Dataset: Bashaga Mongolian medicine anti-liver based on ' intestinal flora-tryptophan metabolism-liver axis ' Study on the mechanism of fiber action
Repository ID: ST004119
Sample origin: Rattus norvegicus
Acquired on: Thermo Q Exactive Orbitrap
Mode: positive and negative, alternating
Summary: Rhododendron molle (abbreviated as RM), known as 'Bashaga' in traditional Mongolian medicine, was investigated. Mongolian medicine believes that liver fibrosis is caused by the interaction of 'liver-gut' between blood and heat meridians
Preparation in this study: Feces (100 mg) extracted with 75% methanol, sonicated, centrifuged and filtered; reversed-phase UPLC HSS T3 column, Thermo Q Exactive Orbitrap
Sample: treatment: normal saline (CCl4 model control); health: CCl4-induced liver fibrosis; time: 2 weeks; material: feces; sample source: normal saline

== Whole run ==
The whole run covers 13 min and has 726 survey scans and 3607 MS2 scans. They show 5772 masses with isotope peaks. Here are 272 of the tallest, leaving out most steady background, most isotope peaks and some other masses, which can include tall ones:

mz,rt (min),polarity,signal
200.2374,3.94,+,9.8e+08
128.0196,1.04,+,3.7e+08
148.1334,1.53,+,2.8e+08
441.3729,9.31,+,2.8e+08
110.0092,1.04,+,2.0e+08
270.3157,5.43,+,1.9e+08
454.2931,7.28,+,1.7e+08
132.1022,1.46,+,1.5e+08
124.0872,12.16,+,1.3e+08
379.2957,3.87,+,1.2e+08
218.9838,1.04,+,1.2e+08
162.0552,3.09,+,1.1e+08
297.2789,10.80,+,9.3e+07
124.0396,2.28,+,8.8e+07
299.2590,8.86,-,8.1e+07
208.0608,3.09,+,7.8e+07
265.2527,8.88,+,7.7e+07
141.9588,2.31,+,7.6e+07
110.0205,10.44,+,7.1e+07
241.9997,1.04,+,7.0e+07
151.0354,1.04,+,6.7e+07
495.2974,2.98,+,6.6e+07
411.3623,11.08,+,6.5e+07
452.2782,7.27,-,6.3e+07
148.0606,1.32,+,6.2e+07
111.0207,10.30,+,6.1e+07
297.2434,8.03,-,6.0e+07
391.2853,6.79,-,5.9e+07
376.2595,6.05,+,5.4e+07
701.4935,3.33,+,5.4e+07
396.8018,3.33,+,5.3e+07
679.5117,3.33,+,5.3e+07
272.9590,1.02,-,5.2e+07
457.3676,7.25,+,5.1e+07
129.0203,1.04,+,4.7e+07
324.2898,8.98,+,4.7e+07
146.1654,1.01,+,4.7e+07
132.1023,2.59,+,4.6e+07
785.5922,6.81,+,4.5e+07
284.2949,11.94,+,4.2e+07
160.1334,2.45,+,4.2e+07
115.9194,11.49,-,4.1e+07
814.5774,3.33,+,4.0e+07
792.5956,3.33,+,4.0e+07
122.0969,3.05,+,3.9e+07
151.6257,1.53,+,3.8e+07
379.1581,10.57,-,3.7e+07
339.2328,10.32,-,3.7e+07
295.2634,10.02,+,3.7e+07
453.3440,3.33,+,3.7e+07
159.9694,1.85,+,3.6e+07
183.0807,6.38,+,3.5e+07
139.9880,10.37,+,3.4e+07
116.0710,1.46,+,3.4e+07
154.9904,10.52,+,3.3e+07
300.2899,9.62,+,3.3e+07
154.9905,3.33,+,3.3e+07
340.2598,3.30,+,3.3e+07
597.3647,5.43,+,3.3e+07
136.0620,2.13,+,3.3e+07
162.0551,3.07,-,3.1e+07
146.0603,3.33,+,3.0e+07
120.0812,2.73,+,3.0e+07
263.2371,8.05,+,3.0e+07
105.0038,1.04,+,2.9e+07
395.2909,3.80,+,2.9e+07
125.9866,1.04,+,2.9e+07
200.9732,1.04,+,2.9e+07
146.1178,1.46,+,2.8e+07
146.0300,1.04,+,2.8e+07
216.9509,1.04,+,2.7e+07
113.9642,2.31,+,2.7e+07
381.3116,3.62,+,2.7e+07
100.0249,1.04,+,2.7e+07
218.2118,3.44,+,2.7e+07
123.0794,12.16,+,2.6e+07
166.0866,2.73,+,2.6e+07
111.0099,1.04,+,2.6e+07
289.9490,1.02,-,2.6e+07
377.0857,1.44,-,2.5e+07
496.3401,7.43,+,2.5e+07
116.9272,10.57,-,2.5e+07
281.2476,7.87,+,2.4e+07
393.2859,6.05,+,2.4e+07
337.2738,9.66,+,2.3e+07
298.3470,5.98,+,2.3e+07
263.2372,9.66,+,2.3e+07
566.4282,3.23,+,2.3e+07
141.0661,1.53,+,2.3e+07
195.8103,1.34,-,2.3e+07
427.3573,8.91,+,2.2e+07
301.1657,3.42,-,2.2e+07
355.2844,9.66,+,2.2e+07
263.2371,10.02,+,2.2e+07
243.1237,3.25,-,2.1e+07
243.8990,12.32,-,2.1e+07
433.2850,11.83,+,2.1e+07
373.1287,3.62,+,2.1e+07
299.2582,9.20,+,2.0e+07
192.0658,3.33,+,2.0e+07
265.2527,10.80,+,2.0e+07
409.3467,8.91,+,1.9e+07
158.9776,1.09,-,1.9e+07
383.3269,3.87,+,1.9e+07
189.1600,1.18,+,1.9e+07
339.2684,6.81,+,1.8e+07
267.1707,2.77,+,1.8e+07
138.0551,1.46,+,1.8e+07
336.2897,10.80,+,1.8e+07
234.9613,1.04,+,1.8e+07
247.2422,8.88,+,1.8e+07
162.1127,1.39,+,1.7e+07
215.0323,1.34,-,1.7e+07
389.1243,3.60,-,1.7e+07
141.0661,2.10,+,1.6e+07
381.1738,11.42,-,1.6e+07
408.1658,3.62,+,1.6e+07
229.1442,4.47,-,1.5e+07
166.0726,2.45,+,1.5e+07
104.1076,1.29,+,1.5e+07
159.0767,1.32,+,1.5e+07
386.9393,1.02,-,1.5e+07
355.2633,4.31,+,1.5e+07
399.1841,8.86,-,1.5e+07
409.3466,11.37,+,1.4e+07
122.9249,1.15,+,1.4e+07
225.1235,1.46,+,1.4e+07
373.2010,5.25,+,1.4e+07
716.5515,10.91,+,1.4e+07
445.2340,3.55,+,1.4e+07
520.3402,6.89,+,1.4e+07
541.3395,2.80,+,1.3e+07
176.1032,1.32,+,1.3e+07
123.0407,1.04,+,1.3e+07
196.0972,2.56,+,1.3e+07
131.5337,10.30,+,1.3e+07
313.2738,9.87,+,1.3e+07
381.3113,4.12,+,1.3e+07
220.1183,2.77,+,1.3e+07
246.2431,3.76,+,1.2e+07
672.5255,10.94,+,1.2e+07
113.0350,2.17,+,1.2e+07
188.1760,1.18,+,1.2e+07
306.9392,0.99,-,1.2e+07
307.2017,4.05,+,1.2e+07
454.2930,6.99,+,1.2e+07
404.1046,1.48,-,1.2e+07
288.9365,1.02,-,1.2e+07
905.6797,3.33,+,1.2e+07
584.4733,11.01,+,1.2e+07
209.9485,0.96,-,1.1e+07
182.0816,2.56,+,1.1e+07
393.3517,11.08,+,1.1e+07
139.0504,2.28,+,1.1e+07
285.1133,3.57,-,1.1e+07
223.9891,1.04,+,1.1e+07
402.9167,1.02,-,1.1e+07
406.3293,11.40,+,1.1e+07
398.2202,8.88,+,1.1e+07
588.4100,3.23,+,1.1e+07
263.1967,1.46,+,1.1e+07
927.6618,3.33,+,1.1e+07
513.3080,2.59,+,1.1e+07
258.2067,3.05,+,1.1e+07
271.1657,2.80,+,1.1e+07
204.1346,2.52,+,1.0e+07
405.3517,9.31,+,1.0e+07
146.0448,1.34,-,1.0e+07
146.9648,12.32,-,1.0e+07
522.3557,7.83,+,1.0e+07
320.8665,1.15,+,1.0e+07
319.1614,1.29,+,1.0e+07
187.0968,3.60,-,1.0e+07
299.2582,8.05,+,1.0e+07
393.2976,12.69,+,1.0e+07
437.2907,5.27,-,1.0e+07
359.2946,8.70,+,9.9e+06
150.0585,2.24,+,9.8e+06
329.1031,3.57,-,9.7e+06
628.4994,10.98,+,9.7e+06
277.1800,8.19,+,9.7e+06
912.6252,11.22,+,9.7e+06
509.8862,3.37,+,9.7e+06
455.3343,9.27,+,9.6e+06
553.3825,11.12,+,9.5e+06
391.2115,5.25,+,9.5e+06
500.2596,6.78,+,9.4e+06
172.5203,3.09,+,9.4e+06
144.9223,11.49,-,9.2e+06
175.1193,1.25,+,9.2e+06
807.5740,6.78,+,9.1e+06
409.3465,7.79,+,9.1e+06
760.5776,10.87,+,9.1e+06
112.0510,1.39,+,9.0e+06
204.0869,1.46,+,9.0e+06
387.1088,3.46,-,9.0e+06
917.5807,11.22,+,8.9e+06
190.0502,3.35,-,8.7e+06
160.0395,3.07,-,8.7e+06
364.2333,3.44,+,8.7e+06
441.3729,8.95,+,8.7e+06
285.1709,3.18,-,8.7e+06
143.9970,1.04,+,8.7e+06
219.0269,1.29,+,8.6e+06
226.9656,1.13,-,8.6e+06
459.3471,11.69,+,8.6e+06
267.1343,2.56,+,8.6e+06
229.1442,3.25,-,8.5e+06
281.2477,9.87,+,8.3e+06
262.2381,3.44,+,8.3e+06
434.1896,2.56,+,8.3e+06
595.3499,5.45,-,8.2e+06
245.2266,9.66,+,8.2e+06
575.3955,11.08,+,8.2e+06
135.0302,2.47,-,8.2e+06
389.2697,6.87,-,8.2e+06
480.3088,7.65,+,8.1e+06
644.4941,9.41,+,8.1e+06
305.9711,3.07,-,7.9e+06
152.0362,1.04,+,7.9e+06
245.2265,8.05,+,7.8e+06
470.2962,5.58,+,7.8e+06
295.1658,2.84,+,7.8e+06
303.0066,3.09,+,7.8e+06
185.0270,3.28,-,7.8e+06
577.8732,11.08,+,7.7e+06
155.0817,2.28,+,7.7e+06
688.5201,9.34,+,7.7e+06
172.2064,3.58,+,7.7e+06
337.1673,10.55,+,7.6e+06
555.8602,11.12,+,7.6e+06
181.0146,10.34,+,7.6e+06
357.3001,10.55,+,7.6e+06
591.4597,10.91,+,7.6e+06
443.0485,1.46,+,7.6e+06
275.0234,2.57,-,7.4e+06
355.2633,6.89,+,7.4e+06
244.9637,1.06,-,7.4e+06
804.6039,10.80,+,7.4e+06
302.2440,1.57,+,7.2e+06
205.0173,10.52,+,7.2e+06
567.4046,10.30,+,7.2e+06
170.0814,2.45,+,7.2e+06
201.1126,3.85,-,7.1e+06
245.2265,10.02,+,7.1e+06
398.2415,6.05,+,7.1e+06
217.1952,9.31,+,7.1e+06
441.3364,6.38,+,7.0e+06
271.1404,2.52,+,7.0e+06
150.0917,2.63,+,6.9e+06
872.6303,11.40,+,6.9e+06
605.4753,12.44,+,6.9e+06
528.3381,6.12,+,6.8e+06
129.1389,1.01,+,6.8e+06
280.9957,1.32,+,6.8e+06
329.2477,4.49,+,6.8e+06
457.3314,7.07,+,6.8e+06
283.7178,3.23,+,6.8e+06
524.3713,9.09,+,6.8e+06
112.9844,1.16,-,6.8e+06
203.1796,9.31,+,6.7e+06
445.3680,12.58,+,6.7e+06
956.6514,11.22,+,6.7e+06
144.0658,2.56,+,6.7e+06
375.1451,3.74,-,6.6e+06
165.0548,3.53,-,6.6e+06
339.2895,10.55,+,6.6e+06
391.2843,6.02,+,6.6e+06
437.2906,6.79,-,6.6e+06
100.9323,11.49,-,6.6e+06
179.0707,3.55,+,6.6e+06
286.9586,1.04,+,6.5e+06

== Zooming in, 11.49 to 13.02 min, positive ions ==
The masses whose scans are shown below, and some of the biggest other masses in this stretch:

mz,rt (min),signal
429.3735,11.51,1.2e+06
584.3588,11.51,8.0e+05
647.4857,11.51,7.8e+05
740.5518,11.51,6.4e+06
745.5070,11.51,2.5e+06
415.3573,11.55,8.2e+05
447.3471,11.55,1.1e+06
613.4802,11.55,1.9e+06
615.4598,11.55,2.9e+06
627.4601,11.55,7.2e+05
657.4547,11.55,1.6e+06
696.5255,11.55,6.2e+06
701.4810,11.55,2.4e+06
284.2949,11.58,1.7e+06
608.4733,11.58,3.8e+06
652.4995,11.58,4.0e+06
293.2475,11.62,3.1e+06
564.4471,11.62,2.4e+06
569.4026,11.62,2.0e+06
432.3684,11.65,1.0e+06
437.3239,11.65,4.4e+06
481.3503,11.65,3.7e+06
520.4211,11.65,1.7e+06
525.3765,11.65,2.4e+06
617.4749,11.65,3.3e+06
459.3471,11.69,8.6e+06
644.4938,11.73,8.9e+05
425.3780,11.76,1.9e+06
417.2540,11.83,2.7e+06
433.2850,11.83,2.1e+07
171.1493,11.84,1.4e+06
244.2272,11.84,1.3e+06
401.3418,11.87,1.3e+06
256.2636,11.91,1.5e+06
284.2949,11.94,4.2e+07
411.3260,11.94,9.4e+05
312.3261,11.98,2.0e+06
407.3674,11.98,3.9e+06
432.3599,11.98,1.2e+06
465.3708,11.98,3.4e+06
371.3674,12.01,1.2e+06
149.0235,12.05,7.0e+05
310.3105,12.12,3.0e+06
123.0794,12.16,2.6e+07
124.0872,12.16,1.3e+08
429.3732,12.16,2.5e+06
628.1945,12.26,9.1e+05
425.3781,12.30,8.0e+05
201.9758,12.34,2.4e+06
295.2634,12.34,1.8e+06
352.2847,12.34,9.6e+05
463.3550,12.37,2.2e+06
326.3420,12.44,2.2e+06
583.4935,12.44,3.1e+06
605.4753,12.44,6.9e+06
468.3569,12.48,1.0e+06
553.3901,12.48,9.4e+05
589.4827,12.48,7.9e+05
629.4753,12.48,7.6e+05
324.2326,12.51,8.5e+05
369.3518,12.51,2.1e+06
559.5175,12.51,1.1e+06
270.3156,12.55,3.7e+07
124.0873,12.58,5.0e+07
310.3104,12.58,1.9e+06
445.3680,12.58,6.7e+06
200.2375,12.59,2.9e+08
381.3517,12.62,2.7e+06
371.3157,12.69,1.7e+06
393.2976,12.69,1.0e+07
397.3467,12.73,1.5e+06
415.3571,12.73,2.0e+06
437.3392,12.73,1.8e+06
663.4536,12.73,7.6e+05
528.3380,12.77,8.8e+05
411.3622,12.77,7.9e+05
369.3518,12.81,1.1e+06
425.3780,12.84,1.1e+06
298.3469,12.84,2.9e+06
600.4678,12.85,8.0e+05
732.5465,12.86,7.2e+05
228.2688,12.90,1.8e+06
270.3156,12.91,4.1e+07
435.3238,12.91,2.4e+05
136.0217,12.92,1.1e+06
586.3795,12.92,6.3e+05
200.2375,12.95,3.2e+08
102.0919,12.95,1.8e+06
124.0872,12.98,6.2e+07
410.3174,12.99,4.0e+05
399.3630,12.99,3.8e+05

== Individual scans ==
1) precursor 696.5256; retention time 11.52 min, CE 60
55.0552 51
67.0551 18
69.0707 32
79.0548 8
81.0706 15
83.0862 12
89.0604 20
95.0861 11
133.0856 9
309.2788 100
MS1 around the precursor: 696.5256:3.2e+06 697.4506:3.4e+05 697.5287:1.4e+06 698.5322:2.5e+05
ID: Ion formula C36H74NO11+; adduct and structure open. Class: Fatty Acyls.
Annotated peaks: m/z 55.0552 C4H7+; m/z 67.0551 C5H7+; m/z 69.0707 C5H9+; m/z 79.0548 C6H7+; m/z 81.0706 C6H9+; m/z 83.0862 C6H11+; m/z 89.0604 C4H9O2+; m/z 95.0861 C7H11+; m/z 133.0856 C6H13O3+

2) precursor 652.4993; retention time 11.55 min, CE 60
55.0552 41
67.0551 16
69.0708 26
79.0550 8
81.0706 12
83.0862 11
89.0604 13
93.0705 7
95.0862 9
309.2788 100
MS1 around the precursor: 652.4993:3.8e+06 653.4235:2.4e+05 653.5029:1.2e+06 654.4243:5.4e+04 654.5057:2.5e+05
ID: Ion formula C34H70NO10+; adduct and structure open. Class: Fatty Acyls.
Annotated peaks: m/z 55.0552 C4H7+; m/z 67.0551 C5H7+; m/z 69.0708 C5H9+; m/z 79.0550 C6H7+; m/z 81.0706 C6H9+; m/z 83.0862 C6H11+; m/z 93.0705 C7H9+; m/z 95.0862 C7H11+

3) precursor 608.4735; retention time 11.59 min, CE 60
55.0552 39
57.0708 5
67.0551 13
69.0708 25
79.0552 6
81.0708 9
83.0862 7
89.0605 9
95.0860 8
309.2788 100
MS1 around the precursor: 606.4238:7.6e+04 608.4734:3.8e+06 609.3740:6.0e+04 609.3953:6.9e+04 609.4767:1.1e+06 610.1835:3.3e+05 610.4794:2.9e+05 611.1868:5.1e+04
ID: C32H66NO9+; most likely C32H62O9 as [M+NH4]+. No structure assigned.

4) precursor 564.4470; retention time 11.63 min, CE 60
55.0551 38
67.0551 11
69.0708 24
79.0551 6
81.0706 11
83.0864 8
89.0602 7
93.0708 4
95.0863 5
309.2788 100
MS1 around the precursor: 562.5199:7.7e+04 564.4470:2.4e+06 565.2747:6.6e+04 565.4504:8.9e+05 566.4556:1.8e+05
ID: Ion formula C30H62NO8+; adduct and structure open.

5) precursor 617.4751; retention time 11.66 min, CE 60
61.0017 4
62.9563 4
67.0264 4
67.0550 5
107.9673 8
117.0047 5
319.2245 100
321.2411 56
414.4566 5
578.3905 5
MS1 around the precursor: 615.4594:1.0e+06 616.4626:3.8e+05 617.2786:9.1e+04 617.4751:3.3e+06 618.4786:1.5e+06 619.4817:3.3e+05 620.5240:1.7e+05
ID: Tentative composition C36H66NaO6+.

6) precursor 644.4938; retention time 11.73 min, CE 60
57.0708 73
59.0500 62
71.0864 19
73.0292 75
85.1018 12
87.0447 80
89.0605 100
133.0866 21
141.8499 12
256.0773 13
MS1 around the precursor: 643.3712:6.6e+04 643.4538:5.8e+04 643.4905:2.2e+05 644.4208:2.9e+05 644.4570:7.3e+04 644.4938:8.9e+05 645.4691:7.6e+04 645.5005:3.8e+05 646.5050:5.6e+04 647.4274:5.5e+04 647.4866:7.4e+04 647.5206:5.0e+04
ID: C32H70NO11+; most likely C32H66O11 as [M+NH4]+. No structure assigned.
Structure candidates for C32H66O11 [M+NH4]+, most likely first: CCCCCCCCCCCCOCCOCCOCCOCCOCCOCCOCCOCCOCCOCCO (0.62); other (0.38)
Annotated peaks: m/z 57.0708 C4H9+; m/z 59.0500 C3H7O+; m/z 71.0864 C5H11+; m/z 73.0292 C3H5O2+; m/z 85.1018 C6H13+; m/z 87.0447 C4H7O2+; m/z 89.0605 C4H9O2+; m/z 133.0866 C6H13O3+

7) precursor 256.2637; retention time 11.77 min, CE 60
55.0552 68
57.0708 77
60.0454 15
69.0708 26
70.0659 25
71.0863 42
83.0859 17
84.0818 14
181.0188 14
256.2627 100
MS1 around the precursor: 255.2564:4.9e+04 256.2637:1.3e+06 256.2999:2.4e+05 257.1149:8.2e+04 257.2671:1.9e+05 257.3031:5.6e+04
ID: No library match. Formula: undetermined. Fragments with one fitting formula: 83.0859 C6H11+, 71.0863 C5H11+, 70.0659 C4H8N+.

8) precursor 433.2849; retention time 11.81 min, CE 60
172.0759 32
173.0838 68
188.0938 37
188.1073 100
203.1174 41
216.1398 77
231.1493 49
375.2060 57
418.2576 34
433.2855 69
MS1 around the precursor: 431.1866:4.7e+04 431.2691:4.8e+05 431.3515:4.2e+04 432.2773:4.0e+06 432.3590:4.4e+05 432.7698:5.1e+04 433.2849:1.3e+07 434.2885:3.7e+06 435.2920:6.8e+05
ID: [M+H]+ of C28H36N2O2, probably CCOc1ccc2c(c1)C(C)=CC(C)(C)N2c1cc(OCC)cc2c1NC(C)(C)C=C2C.
Structure candidates for C28H36N2O2 [M+H]+, most likely first: CCOc1ccc2c(c1)C(C)=CC(C)(C)N2c1cc(OCC)cc2c1NC(C)(C)C=C2C (0.73); other (0.27)
Annotated peaks: m/z 172.0759 C11H10NO+; m/z 173.0838 C11H11NO+•; m/z 188.1073 C12H14NO+; m/z 216.1398 C14H18NO+; m/z 433.2855 precursor

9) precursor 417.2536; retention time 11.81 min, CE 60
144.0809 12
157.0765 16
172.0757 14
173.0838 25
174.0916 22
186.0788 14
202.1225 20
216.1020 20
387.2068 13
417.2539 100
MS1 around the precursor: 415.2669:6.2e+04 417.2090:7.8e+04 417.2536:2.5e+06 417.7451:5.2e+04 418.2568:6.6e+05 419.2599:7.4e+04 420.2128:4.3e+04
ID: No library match. Formula: undetermined. Fragments with one fitting formula: 157.0765 C10H9N2+.

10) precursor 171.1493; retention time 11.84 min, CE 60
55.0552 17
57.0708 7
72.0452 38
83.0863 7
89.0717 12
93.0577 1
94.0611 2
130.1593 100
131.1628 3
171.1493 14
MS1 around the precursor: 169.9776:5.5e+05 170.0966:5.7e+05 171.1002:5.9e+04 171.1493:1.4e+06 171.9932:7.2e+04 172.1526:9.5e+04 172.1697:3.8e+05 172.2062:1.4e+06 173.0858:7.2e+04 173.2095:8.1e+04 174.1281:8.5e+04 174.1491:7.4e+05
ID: Tentatively 3-Cyclohexyl-1,1-dimethylurea, CN(C)C(=O)NC1CCCCC1 (C9H18N2O, [M+H]+). Some main peaks are unassigned, so the spectrum may be mixed.

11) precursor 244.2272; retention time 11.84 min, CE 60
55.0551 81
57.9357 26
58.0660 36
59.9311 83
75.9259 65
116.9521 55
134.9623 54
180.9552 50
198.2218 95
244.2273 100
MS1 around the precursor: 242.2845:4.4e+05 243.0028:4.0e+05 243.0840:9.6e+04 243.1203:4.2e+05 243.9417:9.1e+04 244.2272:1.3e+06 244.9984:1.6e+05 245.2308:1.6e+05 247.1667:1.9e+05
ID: C14H30NO2+; most likely C14H29NO2 as [M+H]+. No structure assigned. Some main peaks are unassigned, so the spectrum may be mixed.

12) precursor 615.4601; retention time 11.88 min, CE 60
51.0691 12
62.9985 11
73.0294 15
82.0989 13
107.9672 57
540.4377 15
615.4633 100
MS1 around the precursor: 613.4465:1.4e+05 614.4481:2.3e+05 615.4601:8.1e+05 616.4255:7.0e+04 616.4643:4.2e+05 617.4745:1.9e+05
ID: Tentative composition C36H64NaO6+. A better scan would help confirm this.

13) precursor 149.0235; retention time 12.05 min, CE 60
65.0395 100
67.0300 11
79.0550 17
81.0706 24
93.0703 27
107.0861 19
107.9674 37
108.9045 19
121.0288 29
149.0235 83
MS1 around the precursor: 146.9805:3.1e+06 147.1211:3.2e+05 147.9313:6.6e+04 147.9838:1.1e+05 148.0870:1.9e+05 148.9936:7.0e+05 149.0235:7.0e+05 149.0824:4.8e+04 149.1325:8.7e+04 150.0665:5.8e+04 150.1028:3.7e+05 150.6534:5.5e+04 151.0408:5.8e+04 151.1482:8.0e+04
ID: Ion formula C8H5O3+; adduct and structure open. The spectrum may be mixed.

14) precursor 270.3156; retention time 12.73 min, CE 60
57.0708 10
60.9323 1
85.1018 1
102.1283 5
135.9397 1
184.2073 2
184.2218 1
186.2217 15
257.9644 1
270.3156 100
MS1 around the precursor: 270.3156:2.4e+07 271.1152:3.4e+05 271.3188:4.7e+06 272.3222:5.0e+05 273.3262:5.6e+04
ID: Ion formula C18H40N+; adduct and structure open.
Annotated peaks: m/z 57.0708 C4H9+; m/z 85.1018 C6H13+; m/z 102.1283 C6H16N+; m/z 184.2073 C12H26N+; m/z 186.2217 C12H28N+; m/z 270.3156 precursor

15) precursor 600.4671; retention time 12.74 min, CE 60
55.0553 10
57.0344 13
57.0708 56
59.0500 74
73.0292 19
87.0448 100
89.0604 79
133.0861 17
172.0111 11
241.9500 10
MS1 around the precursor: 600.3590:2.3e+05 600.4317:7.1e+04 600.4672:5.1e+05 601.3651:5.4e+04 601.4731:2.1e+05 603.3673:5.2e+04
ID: [M+NH4]+ of C30H62O10: Polidocanol, CCCCCCCCCCCCOCCOCCOCCOCCOCCOCCOCCOCCOCCO, or an isomer much like it.
Structure candidates for C30H62O10 [M+NH4]+, most likely first: Polidocanol, CCCCCCCCCCCCOCCOCCOCCOCCOCCOCCOCCOCCOCCO (0.46); other (0.54)
Annotated peaks: m/z 55.0553 C4H7+; m/z 57.0344 C3H5O+; m/z 57.0708 C4H9+; m/z 59.0500 C3H7O+; m/z 73.0292 C3H5O2+; m/z 87.0448 C4H7O2+; m/z 89.0604 C4H9O2+; m/z 133.0861 C6H13O3+

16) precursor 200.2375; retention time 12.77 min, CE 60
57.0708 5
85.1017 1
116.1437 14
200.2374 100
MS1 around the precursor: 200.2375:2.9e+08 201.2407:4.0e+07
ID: Ion formula C13H30N+; adduct and structure open.
Annotated peaks: m/z 57.0708 C4H9+; m/z 85.1017 C6H13+; m/z 116.1437 C7H18N+; m/z 200.2374 precursor

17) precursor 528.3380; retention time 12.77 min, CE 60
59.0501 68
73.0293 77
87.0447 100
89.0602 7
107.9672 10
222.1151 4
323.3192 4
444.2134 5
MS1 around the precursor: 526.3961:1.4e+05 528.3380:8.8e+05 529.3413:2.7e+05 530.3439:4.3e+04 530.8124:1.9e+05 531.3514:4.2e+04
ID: C24H50NO11+; most likely C24H46O11 as [M+NH4]+. No structure assigned.
Annotated peaks: m/z 59.0501 C3H7O+; m/z 73.0293 C3H5O2+; m/z 87.0447 C4H7O2+; m/z 89.0602 C4H9O2+

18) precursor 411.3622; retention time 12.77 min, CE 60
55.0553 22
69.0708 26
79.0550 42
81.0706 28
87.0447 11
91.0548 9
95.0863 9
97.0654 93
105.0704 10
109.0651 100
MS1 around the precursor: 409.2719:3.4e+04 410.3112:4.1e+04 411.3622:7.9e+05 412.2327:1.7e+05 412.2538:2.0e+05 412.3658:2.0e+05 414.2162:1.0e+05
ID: C29H47O+; most likely C29H46O as [M+H]+. No structure assigned.
Annotated peaks: m/z 55.0553 C4H7+; m/z 69.0708 C5H9+; m/z 79.0550 C6H7+; m/z 81.0706 C6H9+; m/z 91.0548 C7H7+; m/z 95.0863 C7H11+; m/z 97.0654 C6H9O+; m/z 105.0704 C8H9+; m/z 109.0651 C7H9O+

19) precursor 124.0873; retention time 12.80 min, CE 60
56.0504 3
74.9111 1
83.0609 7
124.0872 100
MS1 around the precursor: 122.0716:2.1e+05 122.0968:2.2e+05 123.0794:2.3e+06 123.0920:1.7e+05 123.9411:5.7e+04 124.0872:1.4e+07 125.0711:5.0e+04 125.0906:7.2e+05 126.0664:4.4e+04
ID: Ion formula C6H10N3+; adduct and structure open.
Annotated peaks: m/z 56.0504 C3H6N+; m/z 83.0609 C4H7N2+; m/z 124.0872 precursor

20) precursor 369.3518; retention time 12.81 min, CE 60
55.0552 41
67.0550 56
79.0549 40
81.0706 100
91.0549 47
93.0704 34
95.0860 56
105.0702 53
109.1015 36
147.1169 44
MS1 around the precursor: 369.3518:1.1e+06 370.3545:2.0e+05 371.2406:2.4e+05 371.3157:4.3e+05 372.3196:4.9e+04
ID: Ion formula C27H45+; adduct and structure open.
Annotated peaks: m/z 55.0552 C4H7+; m/z 67.0550 C5H7+; m/z 79.0549 C6H7+; m/z 81.0706 C6H9+; m/z 91.0549 C7H7+; m/z 93.0704 C7H9+; m/z 95.0860 C7H11+; m/z 105.0702 C8H9+; m/z 109.1015 C8H13+; m/z 147.1169 C11H15+

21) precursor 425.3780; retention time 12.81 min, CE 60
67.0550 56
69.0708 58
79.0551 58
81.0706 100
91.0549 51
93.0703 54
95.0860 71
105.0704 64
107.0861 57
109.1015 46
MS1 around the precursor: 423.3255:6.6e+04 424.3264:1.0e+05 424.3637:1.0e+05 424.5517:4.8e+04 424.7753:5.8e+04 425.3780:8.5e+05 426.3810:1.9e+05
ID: Ion formula C30H49O+; adduct and structure open.
Annotated peaks: m/z 67.0550 C5H7+; m/z 69.0708 C5H9+; m/z 79.0551 C6H7+; m/z 81.0706 C6H9+; m/z 91.0549 C7H7+; m/z 93.0703 C7H9+; m/z 95.0860 C7H11+; m/z 105.0704 C8H9+; m/z 107.0861 C8H11+; m/z 109.1015 C8H13+

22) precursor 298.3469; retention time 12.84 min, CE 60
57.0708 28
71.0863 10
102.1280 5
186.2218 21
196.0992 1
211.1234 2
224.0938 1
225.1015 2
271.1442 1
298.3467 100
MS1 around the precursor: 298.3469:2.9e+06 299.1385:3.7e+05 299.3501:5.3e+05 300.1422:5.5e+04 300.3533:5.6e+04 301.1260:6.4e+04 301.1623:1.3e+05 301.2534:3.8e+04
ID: Ion formula C20H44N+; adduct and structure open.
Annotated peaks: m/z 57.0708 C4H9+; m/z 71.0863 C5H11+; m/z 102.1280 C6H16N+; m/z 186.2218 C12H28N+; m/z 298.3467 precursor

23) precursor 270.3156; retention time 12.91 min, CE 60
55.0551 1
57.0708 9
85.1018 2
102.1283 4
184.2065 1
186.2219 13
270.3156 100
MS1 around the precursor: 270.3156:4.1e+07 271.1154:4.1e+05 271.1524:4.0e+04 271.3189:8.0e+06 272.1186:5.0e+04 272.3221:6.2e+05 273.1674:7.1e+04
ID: Ion formula C18H40N+; adduct and structure open. Class: Organonitrogen compounds.
Annotated peaks: m/z 55.0551 C4H7+; m/z 57.0708 C4H9+; m/z 85.1018 C6H13+; m/z 102.1283 C6H16N+; m/z 184.2065 C12H26N+; m/z 186.2219 C12H28N+; m/z 270.3156 precursor

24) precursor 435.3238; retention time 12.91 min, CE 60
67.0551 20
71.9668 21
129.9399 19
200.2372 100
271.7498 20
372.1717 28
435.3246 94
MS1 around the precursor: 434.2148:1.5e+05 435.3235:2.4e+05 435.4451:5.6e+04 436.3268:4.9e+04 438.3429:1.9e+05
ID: Tentative composition C28H44NaO2+. This ion alone may not settle the call. Some main peaks are unassigned, so the spectrum may be mixed.

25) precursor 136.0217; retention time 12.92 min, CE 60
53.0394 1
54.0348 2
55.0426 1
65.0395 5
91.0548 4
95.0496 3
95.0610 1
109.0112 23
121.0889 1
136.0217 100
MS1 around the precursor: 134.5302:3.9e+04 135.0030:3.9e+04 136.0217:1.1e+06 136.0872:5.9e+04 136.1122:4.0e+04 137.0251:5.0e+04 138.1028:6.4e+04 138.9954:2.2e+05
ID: Ion formula C7H6NS+; adduct and structure open.
Annotated peaks: m/z 54.0348 C3H4N+; m/z 65.0395 C5H5+; m/z 109.0112 C6H5S+; m/z 136.0217 precursor

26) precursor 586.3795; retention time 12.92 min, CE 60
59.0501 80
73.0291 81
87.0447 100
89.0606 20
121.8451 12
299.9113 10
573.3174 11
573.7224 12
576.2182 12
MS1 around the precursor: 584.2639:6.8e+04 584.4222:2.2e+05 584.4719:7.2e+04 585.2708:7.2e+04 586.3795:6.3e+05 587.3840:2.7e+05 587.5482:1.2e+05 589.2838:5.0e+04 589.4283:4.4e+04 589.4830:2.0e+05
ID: Tentative composition C27H56NO12+. The call may need more than this one scan.
Annotated peaks: m/z 59.0501 C3H7O+; m/z 73.0291 C3H5O2+; m/z 87.0447 C4H7O2+; m/z 89.0606 C4H9O2+

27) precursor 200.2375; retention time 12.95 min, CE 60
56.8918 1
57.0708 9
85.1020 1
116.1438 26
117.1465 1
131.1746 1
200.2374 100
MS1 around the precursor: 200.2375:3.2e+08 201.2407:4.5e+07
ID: Ion formula C13H30N+; adduct and structure open. Class: Organonitrogen compounds.
Annotated peaks: m/z 57.0708 C4H9+; m/z 85.1020 C6H13+; m/z 116.1438 C7H18N+; m/z 200.2374 precursor

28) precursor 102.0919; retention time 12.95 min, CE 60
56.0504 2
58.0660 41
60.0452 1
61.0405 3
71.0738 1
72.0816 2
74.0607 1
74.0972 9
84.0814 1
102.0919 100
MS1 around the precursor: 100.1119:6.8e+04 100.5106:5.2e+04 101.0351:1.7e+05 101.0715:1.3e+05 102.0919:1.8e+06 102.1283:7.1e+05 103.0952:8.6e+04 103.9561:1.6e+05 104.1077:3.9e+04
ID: Ion formula C5H12NO+; adduct and structure open.
Annotated peaks: m/z 56.0504 C3H6N+; m/z 58.0660 C3H8N+; m/z 72.0816 C4H10N+; m/z 74.0972 C4H12N+; m/z 102.0919 precursor

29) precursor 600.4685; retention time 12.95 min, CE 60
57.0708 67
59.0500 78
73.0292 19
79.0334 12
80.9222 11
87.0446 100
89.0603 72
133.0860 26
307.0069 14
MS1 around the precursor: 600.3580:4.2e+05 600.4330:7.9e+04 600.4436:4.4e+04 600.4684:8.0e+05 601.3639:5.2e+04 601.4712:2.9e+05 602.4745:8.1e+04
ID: [M+NH4]+ of C30H62O10: Polidocanol, CCCCCCCCCCCCOCCOCCOCCOCCOCCOCCOCCOCCOCCO, or an isomer much like it.
Structure candidates for C30H62O10 [M+NH4]+, most likely first: Polidocanol, CCCCCCCCCCCCOCCOCCOCCOCCOCCOCCOCCOCCOCCO (0.46); other (0.54)
Annotated peaks: m/z 57.0708 C4H9+; m/z 59.0500 C3H7O+; m/z 73.0292 C3H5O2+; m/z 87.0446 C4H7O2+; m/z 89.0603 C4H9O2+; m/z 133.0860 C6H13O3+

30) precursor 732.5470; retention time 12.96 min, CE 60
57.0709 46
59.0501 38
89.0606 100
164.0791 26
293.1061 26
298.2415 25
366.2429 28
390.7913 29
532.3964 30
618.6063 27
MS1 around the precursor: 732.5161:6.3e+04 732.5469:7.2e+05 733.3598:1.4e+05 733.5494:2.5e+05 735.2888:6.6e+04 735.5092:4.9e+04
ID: Tentative composition C36H78NO13+.

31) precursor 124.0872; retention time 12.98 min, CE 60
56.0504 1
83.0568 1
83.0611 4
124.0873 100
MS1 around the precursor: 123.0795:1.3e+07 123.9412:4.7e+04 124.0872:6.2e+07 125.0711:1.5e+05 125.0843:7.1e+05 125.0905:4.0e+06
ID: Tentative composition C6H10N3+.
Annotated peaks: m/z 56.0504 C3H6N+; m/z 83.0611 C4H7N2+; m/z 124.0873 precursor

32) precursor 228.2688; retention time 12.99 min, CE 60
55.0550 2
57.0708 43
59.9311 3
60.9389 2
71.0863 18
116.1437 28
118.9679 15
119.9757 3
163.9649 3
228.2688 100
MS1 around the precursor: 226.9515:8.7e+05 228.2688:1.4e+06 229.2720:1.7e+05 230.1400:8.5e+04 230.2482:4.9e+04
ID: Ion formula C15H34N+; adduct and structure open. Class: Organonitrogen compounds.
Annotated peaks: m/z 55.0550 C4H7+; m/z 57.0708 C4H9+; m/z 71.0863 C5H11+; m/z 116.1437 C7H18N+; m/z 228.2688 precursor

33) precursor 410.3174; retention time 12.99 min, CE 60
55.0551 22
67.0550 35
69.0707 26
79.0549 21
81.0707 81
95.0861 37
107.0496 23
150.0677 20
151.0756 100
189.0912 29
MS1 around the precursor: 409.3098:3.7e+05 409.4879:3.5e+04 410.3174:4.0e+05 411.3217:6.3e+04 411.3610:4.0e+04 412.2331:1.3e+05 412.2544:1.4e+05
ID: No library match. Formula: undetermined. Fragments with one fitting formula: 107.0496 C7H7O+, 95.0861 C7H11+, 81.0707 C6H9+, 79.0549 C6H7+, 69.0707 C5H9+, 67.0550 C5H7+.

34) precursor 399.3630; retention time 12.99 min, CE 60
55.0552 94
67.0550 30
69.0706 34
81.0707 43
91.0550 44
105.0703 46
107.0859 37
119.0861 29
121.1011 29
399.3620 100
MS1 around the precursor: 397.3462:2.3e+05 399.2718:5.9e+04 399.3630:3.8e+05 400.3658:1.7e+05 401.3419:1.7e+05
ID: C28H47O+; most likely C28H46O as [M+H]+. No structure assigned.
Structure candidates for C28H46O [M+H]+, most likely first: Dihydrotachysterol, CC1CCC(O)CC1=CC=C1CCCC2(C)C1CCC2C(C)C=CC(C)C(C)C (0.23); CC(C)CC=CC(C)C1CCC2C3=CCC4C(C)C(O)CCC4(C)C3CCC21C (0.14); campesta-7,22E-dien-3beta-ol, CC(C)C(C)C=CC(C)C1CCC2C3=CCC4CC(O)CCC4(C)C3CCC21C (0.07); other (0.56)
Annotated peaks: m/z 55.0552 C4H7+; m/z 67.0550 C5H7+; m/z 69.0706 C5H9+; m/z 81.0707 C6H9+; m/z 91.0550 C7H7+; m/z 105.0703 C8H9+; m/z 107.0859 C8H11+; m/z 119.0861 C9H11+; m/z 121.1011 C9H13+; m/z 399.3620 precursor

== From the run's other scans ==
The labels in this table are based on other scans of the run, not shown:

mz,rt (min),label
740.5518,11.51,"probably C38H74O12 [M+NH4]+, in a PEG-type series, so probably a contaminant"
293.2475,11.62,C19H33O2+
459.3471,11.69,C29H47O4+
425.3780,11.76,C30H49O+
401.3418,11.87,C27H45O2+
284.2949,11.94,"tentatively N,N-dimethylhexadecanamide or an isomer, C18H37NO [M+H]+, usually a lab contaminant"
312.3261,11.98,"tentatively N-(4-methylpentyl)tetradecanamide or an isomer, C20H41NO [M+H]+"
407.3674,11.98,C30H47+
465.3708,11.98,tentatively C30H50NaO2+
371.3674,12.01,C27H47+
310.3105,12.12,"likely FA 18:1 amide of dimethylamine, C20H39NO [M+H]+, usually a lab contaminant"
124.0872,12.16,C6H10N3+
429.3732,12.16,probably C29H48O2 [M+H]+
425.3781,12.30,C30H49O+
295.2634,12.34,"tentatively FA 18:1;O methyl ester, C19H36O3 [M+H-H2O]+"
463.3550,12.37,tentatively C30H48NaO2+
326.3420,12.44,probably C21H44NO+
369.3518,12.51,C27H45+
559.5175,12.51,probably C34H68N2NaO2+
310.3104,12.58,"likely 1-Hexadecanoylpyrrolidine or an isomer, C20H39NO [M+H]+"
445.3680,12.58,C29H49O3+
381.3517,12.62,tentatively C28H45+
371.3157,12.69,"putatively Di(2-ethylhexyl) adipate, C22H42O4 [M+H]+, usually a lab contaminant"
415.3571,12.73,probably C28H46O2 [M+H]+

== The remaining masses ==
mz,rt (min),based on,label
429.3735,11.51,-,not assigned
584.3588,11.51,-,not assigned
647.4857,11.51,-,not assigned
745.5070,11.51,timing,"probably [M+Na]+ of the molecule that gives 740.5518 (C38H74O12), in a PEG-type series, so probably a contaminant"
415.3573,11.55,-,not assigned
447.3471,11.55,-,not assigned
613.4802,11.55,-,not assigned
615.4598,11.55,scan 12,tentatively C36H64NaO6+
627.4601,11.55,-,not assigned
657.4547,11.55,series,"likely a PEG-type polymer or detergent, one of a series with steps of C2H4O"
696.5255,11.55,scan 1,"C36H74NO11+, in a PEG-type series, so probably a contaminant"
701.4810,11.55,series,"likely a PEG-type polymer or detergent, one of a series with steps of C2H4O"
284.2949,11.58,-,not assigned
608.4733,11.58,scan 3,"probably C32H62O9 [M+NH4]+, in a PEG-type series, so probably a contaminant"
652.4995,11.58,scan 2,"C34H70NO10+, in a PEG-type series, so probably a contaminant"
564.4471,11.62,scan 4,"probably C30H62NO8+, in a PEG-type series, so probably a contaminant"
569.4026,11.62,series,"likely a PEG-type polymer or detergent, one of a series with steps of C2H4O"
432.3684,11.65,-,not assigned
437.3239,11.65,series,"likely a PEG-type polymer or detergent, one of a series with steps of C2H4O"
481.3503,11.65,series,"likely a PEG-type polymer or detergent, one of a series with steps of C2H4O"
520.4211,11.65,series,"likely a PEG-type polymer or detergent, one of a series with steps of C2H4O"
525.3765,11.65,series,"likely a PEG-type polymer or detergent, one of a series with steps of C2H4O"
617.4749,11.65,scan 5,tentatively C36H66NaO6+
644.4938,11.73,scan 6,probably C32H66O11 [M+NH4]+
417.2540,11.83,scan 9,not assigned
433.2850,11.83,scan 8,"likely CCOc1ccc2c(c1)C(C)=CC(C)(C)N2c1cc(OCC)cc2c1NC(C)(C)C=C2C, C28H36N2O2 [M+H]+, usually a lab contaminant"
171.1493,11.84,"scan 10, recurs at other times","tentatively 3-Cyclohexyl-1,1-dimethylurea, C9H18N2O [M+H]+ (the spectrum may be mixed) (perhaps background, or a peak's tail)"
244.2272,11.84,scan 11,probably C14H29NO2 [M+H]+ (the spectrum may be mixed)
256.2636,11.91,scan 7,not assigned
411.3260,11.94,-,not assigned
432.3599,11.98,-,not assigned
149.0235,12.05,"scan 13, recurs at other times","probably C8H5O3+ (the spectrum may be mixed) (perhaps background, or a peak's tail)"
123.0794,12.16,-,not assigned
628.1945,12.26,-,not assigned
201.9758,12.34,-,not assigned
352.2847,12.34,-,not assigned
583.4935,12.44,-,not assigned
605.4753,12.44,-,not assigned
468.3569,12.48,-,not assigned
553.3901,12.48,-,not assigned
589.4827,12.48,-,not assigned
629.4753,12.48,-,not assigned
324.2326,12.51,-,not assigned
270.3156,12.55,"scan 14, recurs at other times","C18H40N+ (perhaps background, or a peak's tail)"
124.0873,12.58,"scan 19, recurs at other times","C6H10N3+ (perhaps background, or a peak's tail)"
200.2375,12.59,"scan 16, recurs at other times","C13H30N+ (perhaps background, or a peak's tail)"
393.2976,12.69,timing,"probably [M+Na]+ of the molecule that gives 371.3157 (putatively Di(2-ethylhexyl) adipate), usually a lab contaminant"
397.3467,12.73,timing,probably [M+H-H2O]+ of the molecule that gives 415.3571 (C28H46O2)
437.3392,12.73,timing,probably [M+Na]+ of the molecule that gives 415.3571 (C28H46O2)
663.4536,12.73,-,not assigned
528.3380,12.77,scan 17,probably C24H46O11 [M+NH4]+
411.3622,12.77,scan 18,probably C29H46O [M+H]+
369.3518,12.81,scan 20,C27H45+
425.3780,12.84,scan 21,C30H49O+
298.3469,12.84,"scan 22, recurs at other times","C20H44N+ (perhaps background, or a peak's tail)"
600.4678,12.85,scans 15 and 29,"Polidocanol or an isomer, C30H62O10 [M+NH4]+, usually a lab contaminant"
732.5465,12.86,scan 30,tentatively C36H78NO13+
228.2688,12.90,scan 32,C15H34N+
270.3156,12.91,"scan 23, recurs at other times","C18H40N+ (perhaps background, or a peak's tail)"
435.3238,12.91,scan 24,tentatively C28H44NaO2+ (the spectrum may be mixed)
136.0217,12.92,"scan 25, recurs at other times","C7H6NS+ (perhaps background, or a peak's tail)"
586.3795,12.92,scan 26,tentatively C27H56NO12+
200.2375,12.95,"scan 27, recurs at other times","C13H30N+ (perhaps background, or a peak's tail)"
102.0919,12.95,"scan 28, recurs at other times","C5H12NO+ (perhaps background, or a peak's tail)"
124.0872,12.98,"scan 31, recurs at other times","tentatively C6H10N3+ (perhaps background, or a peak's tail)"
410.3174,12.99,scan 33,not assigned
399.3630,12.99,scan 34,probably C28H46O [M+H]+

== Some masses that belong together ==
- At 11.51 min, 2 masses probably come from one molecule, C38H74O12, in a PEG-type series, so probably a contaminant: 740.5518 [M+NH4]+ and 745.5070 [M+Na]+.
- At 12.69 min, 2 masses probably come from one molecule, putatively Di(2-ethylhexyl) adipate (C22H42O4), usually a lab contaminant: 371.3157 [M+H]+ and 393.2976 [M+Na]+.
- At 12.73 min, 3 masses probably come from one molecule, C28H46O2: 415.3571 [M+H]+, 437.3392 [M+Na]+ and 397.3467 [M+H-H2O]+.